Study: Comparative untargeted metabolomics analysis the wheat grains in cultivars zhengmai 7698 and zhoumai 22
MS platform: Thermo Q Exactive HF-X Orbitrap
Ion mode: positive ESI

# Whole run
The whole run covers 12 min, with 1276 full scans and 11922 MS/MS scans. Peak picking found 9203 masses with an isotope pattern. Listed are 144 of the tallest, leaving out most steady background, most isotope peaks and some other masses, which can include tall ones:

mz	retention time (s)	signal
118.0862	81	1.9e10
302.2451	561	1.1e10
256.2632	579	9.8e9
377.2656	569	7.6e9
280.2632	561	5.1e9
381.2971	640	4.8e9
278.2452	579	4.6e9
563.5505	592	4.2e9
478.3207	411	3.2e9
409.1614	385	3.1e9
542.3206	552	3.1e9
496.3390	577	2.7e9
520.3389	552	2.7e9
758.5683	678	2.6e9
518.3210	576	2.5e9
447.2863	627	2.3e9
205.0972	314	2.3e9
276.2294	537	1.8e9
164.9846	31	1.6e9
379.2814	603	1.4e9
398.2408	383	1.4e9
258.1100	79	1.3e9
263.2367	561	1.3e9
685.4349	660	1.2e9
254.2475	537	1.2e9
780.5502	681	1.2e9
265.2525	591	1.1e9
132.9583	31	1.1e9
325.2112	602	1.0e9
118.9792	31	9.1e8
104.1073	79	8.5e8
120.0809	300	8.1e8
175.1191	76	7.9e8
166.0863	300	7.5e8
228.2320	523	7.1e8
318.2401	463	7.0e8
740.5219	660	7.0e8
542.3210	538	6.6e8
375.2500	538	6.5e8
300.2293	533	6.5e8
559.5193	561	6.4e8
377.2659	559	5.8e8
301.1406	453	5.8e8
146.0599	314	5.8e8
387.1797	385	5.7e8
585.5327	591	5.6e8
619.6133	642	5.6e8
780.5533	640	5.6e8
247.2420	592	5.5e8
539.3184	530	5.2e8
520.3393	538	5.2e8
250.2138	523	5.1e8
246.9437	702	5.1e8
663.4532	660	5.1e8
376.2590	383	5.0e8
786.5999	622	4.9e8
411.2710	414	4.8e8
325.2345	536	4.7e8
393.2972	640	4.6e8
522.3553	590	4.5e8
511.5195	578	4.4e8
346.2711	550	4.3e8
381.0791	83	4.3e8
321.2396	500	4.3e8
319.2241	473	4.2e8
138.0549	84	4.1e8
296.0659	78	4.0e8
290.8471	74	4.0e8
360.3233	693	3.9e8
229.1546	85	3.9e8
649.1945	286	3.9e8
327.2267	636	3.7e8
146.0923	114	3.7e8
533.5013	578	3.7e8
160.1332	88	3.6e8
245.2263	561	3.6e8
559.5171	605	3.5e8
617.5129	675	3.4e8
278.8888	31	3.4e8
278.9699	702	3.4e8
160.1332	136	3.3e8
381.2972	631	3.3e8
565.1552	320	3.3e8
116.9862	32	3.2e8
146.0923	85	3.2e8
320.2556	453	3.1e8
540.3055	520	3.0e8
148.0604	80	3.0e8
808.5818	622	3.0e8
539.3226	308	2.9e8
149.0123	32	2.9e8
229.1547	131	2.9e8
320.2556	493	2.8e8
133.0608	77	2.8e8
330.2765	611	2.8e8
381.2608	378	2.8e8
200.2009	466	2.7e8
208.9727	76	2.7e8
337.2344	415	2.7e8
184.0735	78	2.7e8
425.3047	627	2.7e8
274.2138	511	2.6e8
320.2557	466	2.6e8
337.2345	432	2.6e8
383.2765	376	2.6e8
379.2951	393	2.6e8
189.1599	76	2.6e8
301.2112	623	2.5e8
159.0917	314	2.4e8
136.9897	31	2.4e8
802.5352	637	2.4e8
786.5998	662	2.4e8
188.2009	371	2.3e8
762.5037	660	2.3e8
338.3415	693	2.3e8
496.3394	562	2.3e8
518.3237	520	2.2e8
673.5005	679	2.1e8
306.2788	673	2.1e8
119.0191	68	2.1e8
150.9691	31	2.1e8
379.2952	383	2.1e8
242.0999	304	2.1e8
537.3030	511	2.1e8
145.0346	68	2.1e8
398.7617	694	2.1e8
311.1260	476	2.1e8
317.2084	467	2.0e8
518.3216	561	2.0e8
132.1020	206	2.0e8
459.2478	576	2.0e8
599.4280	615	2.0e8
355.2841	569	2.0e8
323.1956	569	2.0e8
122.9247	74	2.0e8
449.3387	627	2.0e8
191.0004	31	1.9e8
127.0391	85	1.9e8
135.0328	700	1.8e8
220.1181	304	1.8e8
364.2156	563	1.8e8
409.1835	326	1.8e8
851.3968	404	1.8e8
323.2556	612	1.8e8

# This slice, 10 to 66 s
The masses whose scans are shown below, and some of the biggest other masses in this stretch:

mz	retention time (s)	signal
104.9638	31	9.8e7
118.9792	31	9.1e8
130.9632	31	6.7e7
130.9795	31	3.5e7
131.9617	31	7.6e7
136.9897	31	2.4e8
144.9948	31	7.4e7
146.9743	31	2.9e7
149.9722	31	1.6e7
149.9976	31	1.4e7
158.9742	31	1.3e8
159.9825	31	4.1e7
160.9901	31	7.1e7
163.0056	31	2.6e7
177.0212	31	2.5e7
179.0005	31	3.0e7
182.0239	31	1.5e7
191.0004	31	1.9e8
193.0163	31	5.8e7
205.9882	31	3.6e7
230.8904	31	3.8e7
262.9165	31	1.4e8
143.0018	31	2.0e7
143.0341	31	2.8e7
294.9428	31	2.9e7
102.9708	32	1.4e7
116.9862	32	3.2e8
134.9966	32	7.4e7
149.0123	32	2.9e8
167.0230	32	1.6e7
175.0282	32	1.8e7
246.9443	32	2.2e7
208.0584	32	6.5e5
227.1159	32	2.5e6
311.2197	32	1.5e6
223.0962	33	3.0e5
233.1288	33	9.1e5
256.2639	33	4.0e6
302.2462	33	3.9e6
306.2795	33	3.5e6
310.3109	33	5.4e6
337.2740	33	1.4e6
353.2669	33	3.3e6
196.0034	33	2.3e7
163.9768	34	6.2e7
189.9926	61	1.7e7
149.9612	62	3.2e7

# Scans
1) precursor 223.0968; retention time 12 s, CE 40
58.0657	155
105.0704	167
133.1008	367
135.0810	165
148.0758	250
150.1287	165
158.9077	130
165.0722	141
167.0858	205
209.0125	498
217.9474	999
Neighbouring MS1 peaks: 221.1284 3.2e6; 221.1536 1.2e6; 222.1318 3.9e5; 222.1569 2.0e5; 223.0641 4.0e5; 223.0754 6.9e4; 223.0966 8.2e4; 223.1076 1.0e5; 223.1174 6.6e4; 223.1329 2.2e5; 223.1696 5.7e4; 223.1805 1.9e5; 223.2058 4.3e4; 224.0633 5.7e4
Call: Fragments with one fitting formula: 135.0810 C9H11O+, 105.0704 C8H9+, 58.0657 C3H8N+. The spectrum may be mixed.

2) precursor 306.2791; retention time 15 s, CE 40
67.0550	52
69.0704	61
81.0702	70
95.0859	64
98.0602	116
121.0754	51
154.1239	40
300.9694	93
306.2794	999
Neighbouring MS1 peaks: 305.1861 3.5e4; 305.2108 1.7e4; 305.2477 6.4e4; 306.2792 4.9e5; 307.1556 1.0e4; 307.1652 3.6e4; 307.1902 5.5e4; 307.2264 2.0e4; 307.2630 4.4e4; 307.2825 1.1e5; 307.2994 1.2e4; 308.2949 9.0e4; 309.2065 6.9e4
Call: Composition C20H36NO+; not identified further.
Peak formulas, by exact mass:
  306.2794: C20H36NO+ precursor
  154.1239: C9H16NO+
  98.0602: C5H8NO+
  95.0859: C7H11+
  81.0702: C6H9+
  69.0704: C5H9+
  67.0550: C5H7+

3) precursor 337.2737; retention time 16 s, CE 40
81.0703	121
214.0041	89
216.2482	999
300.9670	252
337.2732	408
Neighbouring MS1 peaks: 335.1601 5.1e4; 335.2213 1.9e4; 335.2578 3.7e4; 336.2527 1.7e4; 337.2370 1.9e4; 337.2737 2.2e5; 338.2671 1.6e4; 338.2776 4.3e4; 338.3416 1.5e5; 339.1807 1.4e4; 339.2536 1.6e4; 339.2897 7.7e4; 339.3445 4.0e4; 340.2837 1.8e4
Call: Tentative composition C21H37O3+. Some main peaks are unassigned, so the spectrum may be mixed.

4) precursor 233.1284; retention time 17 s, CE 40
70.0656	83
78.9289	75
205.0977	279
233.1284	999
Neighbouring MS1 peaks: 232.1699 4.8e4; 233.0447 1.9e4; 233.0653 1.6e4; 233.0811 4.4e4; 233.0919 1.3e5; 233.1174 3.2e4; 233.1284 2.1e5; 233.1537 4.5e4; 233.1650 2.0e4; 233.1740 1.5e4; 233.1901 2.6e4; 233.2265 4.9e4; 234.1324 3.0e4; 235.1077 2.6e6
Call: Tentative composition C13H17N2O2+. The spectrum may be mixed.
Peak formulas, by exact mass:
  233.1284: C13H17N2O2+ precursor
  205.0977: C11H13N2O2+ loss of C2H4
  70.0656: C4H8N+

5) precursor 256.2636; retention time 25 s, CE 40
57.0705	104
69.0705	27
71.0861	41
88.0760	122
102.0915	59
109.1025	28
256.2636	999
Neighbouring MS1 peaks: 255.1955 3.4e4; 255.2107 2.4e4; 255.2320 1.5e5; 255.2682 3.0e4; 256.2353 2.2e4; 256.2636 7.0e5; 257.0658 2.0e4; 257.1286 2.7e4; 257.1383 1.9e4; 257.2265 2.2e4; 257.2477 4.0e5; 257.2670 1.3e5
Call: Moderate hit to Palmitamide, CCCCCCCCCCCCCCCC(N)=O; C16H33NO as [M+H]+. The formula is firmer than the structure. Could also be 4-Dodecylmorpholine. (Lipids and lipid-like molecules / Fatty Acyls).
Peak formulas, by exact mass:
  256.2636: C16H34NO+ precursor
  109.1025: C8H13+
  102.0915: C5H12NO+
  88.0760: C4H10NO+
  71.0861: C5H11+
  69.0705: C5H9+
  57.0705: C4H9+

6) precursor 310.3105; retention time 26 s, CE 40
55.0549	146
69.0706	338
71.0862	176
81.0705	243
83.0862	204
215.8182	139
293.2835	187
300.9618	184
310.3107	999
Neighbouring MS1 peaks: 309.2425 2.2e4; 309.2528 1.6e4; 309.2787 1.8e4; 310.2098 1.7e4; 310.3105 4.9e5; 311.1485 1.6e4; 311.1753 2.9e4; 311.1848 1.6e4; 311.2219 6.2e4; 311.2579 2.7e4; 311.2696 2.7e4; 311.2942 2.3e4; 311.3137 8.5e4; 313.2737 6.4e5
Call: Composition C20H40NO+; not identified further.
Peak formulas, by exact mass:
  310.3107: C20H40NO+ precursor
  293.2835: C20H37O+ loss of NH3
  83.0862: C6H11+
  81.0705: C6H9+
  71.0862: C5H11+
  69.0706: C5H9+
  55.0549: C4H7+

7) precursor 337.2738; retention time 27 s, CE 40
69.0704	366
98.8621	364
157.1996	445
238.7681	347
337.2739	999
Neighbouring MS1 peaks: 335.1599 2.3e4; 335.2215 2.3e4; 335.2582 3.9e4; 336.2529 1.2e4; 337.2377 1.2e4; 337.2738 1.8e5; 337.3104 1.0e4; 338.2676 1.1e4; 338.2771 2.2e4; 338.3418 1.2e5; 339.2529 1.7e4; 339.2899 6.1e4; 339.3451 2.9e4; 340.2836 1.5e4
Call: Composition C21H37O3+; not identified further. This scan alone may not settle the call.

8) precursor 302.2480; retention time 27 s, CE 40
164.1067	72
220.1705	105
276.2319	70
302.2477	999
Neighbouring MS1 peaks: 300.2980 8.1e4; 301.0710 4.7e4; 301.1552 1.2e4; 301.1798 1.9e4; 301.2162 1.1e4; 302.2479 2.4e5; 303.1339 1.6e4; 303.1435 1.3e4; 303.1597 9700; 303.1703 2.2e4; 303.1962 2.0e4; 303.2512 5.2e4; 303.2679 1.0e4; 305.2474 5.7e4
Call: Composition C20H32NO+; not identified further.
Peak formulas, by exact mass:
  302.2477: C20H32NO+ precursor
  276.2319: C18H30NO+ loss of C2H2
  220.1705: C14H22NO+ loss of C6H10
  164.1067: C10H14NO+

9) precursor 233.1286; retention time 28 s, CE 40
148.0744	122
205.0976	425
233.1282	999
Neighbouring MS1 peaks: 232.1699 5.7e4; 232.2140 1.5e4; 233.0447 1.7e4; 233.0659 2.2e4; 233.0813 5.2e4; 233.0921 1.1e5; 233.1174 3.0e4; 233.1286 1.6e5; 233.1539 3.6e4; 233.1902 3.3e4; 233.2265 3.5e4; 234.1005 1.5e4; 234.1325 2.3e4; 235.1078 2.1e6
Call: Tentative composition C13H17N2O2+. This scan alone may not settle the call. The spectrum may be mixed.
Peak formulas, by exact mass:
  233.1282: C13H17N2O2+ precursor
  205.0976: C11H13N2O2+ loss of C2H4

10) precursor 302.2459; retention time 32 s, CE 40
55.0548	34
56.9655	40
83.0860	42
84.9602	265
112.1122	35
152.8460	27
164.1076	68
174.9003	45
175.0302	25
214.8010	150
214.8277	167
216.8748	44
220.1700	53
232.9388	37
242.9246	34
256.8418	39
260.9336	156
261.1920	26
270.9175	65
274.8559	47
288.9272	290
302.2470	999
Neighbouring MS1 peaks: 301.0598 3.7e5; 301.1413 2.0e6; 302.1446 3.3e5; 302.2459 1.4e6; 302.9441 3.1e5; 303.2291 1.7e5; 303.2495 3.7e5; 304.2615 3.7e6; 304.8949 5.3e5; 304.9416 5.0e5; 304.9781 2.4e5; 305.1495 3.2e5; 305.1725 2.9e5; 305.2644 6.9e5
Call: Tentative composition C18H33NNaO+. Another ion of the same compound would help confirm this.

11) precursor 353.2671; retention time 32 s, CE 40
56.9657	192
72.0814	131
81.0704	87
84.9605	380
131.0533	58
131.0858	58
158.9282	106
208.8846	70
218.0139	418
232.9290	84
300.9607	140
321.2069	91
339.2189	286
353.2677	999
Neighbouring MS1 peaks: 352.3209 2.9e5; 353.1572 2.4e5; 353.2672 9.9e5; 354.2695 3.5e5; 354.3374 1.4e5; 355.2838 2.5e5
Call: Tentative composition C19H38NaO4+. Another ion of the same compound would help confirm this. Some main peaks are unassigned, so the spectrum may be mixed.

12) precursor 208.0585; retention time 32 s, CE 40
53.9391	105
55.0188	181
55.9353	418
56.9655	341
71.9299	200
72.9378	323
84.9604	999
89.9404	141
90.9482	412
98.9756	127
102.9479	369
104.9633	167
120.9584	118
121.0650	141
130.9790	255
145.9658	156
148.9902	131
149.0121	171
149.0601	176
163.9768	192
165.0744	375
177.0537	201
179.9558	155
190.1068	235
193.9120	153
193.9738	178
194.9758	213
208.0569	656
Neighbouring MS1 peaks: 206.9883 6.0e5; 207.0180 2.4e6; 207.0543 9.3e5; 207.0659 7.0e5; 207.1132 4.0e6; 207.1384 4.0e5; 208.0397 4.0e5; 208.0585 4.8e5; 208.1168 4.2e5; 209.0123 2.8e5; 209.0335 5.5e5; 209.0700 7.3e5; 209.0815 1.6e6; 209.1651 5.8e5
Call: No annotation. The spectrum may be mixed.

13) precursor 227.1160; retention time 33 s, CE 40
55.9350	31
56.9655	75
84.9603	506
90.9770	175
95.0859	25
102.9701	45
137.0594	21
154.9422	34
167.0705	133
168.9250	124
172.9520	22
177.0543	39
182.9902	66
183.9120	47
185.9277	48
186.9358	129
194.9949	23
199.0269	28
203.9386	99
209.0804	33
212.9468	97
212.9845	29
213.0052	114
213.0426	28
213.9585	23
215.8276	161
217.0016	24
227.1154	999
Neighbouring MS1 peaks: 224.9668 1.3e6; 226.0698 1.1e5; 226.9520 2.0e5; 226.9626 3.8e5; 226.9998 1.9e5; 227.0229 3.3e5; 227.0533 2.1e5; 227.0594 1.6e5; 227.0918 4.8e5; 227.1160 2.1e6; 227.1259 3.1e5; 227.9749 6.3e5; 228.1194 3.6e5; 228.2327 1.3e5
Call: Likely inorganic or metal-containing ion. This scan alone may not settle the call. The spectrum may be mixed.

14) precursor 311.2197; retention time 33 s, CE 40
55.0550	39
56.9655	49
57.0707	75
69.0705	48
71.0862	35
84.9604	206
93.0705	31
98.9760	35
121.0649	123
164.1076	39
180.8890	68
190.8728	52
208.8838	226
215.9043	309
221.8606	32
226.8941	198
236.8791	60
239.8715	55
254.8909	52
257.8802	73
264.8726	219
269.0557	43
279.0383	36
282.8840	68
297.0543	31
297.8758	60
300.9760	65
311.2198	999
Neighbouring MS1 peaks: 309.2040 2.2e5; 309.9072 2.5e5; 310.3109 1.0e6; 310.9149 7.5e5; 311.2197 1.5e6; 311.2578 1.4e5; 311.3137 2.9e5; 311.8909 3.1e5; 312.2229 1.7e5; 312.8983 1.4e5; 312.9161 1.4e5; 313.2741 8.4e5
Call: Tentative composition C16H32NaO4+. Another ion of the same compound would help confirm this. The spectrum may be mixed.

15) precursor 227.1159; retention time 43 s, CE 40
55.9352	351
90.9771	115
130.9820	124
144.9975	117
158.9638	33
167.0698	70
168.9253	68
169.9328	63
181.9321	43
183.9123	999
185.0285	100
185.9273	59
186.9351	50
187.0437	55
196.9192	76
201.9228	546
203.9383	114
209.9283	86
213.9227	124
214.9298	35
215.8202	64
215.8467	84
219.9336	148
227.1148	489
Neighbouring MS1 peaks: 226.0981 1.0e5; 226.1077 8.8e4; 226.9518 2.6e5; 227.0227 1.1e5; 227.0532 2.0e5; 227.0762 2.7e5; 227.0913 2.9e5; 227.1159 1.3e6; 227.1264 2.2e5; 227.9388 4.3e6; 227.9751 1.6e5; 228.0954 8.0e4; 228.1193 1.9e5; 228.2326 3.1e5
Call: Composition C12H16N2NaO+; not identified further. Another ion of the same compound would help confirm this. Some main peaks are unassigned, so the spectrum may be mixed. The spectrum may be mixed.

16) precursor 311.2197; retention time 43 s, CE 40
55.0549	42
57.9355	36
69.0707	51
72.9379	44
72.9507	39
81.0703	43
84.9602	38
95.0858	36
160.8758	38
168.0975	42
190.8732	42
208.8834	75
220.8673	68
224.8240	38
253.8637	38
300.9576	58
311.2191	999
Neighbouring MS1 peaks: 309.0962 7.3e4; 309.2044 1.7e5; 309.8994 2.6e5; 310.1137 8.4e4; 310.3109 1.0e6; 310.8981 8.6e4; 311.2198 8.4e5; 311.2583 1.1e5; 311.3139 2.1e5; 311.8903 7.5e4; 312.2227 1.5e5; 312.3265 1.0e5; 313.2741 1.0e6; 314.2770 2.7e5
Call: Composition C16H32NaO4+; not identified further. Another ion of the same compound would help confirm this.

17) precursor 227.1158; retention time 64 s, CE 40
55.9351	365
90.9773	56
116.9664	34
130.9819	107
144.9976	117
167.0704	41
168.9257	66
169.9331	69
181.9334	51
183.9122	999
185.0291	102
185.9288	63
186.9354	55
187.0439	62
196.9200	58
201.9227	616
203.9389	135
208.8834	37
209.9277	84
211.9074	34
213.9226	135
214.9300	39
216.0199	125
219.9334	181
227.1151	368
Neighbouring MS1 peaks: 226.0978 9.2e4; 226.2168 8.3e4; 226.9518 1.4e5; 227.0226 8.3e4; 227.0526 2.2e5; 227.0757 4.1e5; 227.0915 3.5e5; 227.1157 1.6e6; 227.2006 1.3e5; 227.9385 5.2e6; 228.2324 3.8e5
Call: Composition C12H16N2NaO+; not identified further. Another ion of the same compound would help confirm this. Some main peaks are unassigned, so the spectrum may be mixed. The spectrum may be mixed.

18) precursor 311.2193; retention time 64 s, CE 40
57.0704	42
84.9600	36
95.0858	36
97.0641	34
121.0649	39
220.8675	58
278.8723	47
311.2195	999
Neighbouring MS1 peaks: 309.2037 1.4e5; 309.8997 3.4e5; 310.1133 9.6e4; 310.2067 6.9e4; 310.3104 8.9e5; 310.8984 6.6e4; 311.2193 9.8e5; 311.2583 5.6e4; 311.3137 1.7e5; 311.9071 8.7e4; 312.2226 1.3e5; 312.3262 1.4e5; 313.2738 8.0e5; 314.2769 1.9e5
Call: Likely formula C16H32O4 ([M+Na]+, ion C16H32NaO4+). Likely class: Fatty Acyls. Another ion of the same compound would help confirm this.
Peak formulas, by exact mass:
  311.2195: C16H32NaO4+ precursor
  121.0649: C8H9O+
  97.0641: C6H9O+
  95.0858: C7H11+
  57.0704: C4H9+

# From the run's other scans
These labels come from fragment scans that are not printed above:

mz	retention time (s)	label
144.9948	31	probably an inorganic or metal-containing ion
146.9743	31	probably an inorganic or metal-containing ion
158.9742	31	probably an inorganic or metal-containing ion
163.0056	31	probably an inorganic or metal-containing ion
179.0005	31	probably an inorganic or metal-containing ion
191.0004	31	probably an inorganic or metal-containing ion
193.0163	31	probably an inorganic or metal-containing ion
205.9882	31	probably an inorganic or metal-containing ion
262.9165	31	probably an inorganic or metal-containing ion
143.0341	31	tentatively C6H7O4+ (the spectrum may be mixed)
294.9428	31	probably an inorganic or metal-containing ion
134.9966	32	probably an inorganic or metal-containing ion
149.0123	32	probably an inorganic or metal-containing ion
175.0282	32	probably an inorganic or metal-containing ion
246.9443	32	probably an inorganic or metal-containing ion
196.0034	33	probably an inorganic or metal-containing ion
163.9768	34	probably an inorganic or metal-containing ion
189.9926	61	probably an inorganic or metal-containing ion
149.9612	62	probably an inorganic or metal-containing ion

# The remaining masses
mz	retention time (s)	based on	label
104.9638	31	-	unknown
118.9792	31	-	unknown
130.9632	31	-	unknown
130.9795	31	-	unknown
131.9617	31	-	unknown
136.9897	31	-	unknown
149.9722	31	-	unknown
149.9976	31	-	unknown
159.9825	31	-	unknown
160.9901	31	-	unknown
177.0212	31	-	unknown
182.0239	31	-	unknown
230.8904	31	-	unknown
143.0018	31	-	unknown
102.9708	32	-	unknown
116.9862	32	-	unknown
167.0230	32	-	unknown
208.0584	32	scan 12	unknown
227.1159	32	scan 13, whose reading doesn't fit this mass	unknown
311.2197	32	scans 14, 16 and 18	probably C16H32O4 [M+Na]+
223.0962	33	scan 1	unknown
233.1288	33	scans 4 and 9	tentatively C13H17N2O2+ (the spectrum may be mixed)
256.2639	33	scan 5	tentatively Palmitamide or an isomer, C16H33NO [M+H]+, usually a lab contaminant
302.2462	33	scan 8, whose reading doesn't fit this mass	unknown
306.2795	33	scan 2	C20H36NO+
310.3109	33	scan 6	C20H40NO+
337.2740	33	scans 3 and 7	tentatively C21H37O3+ (the spectrum may be mixed)
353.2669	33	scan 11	tentatively C19H38NaO4+ (the spectrum may be mixed)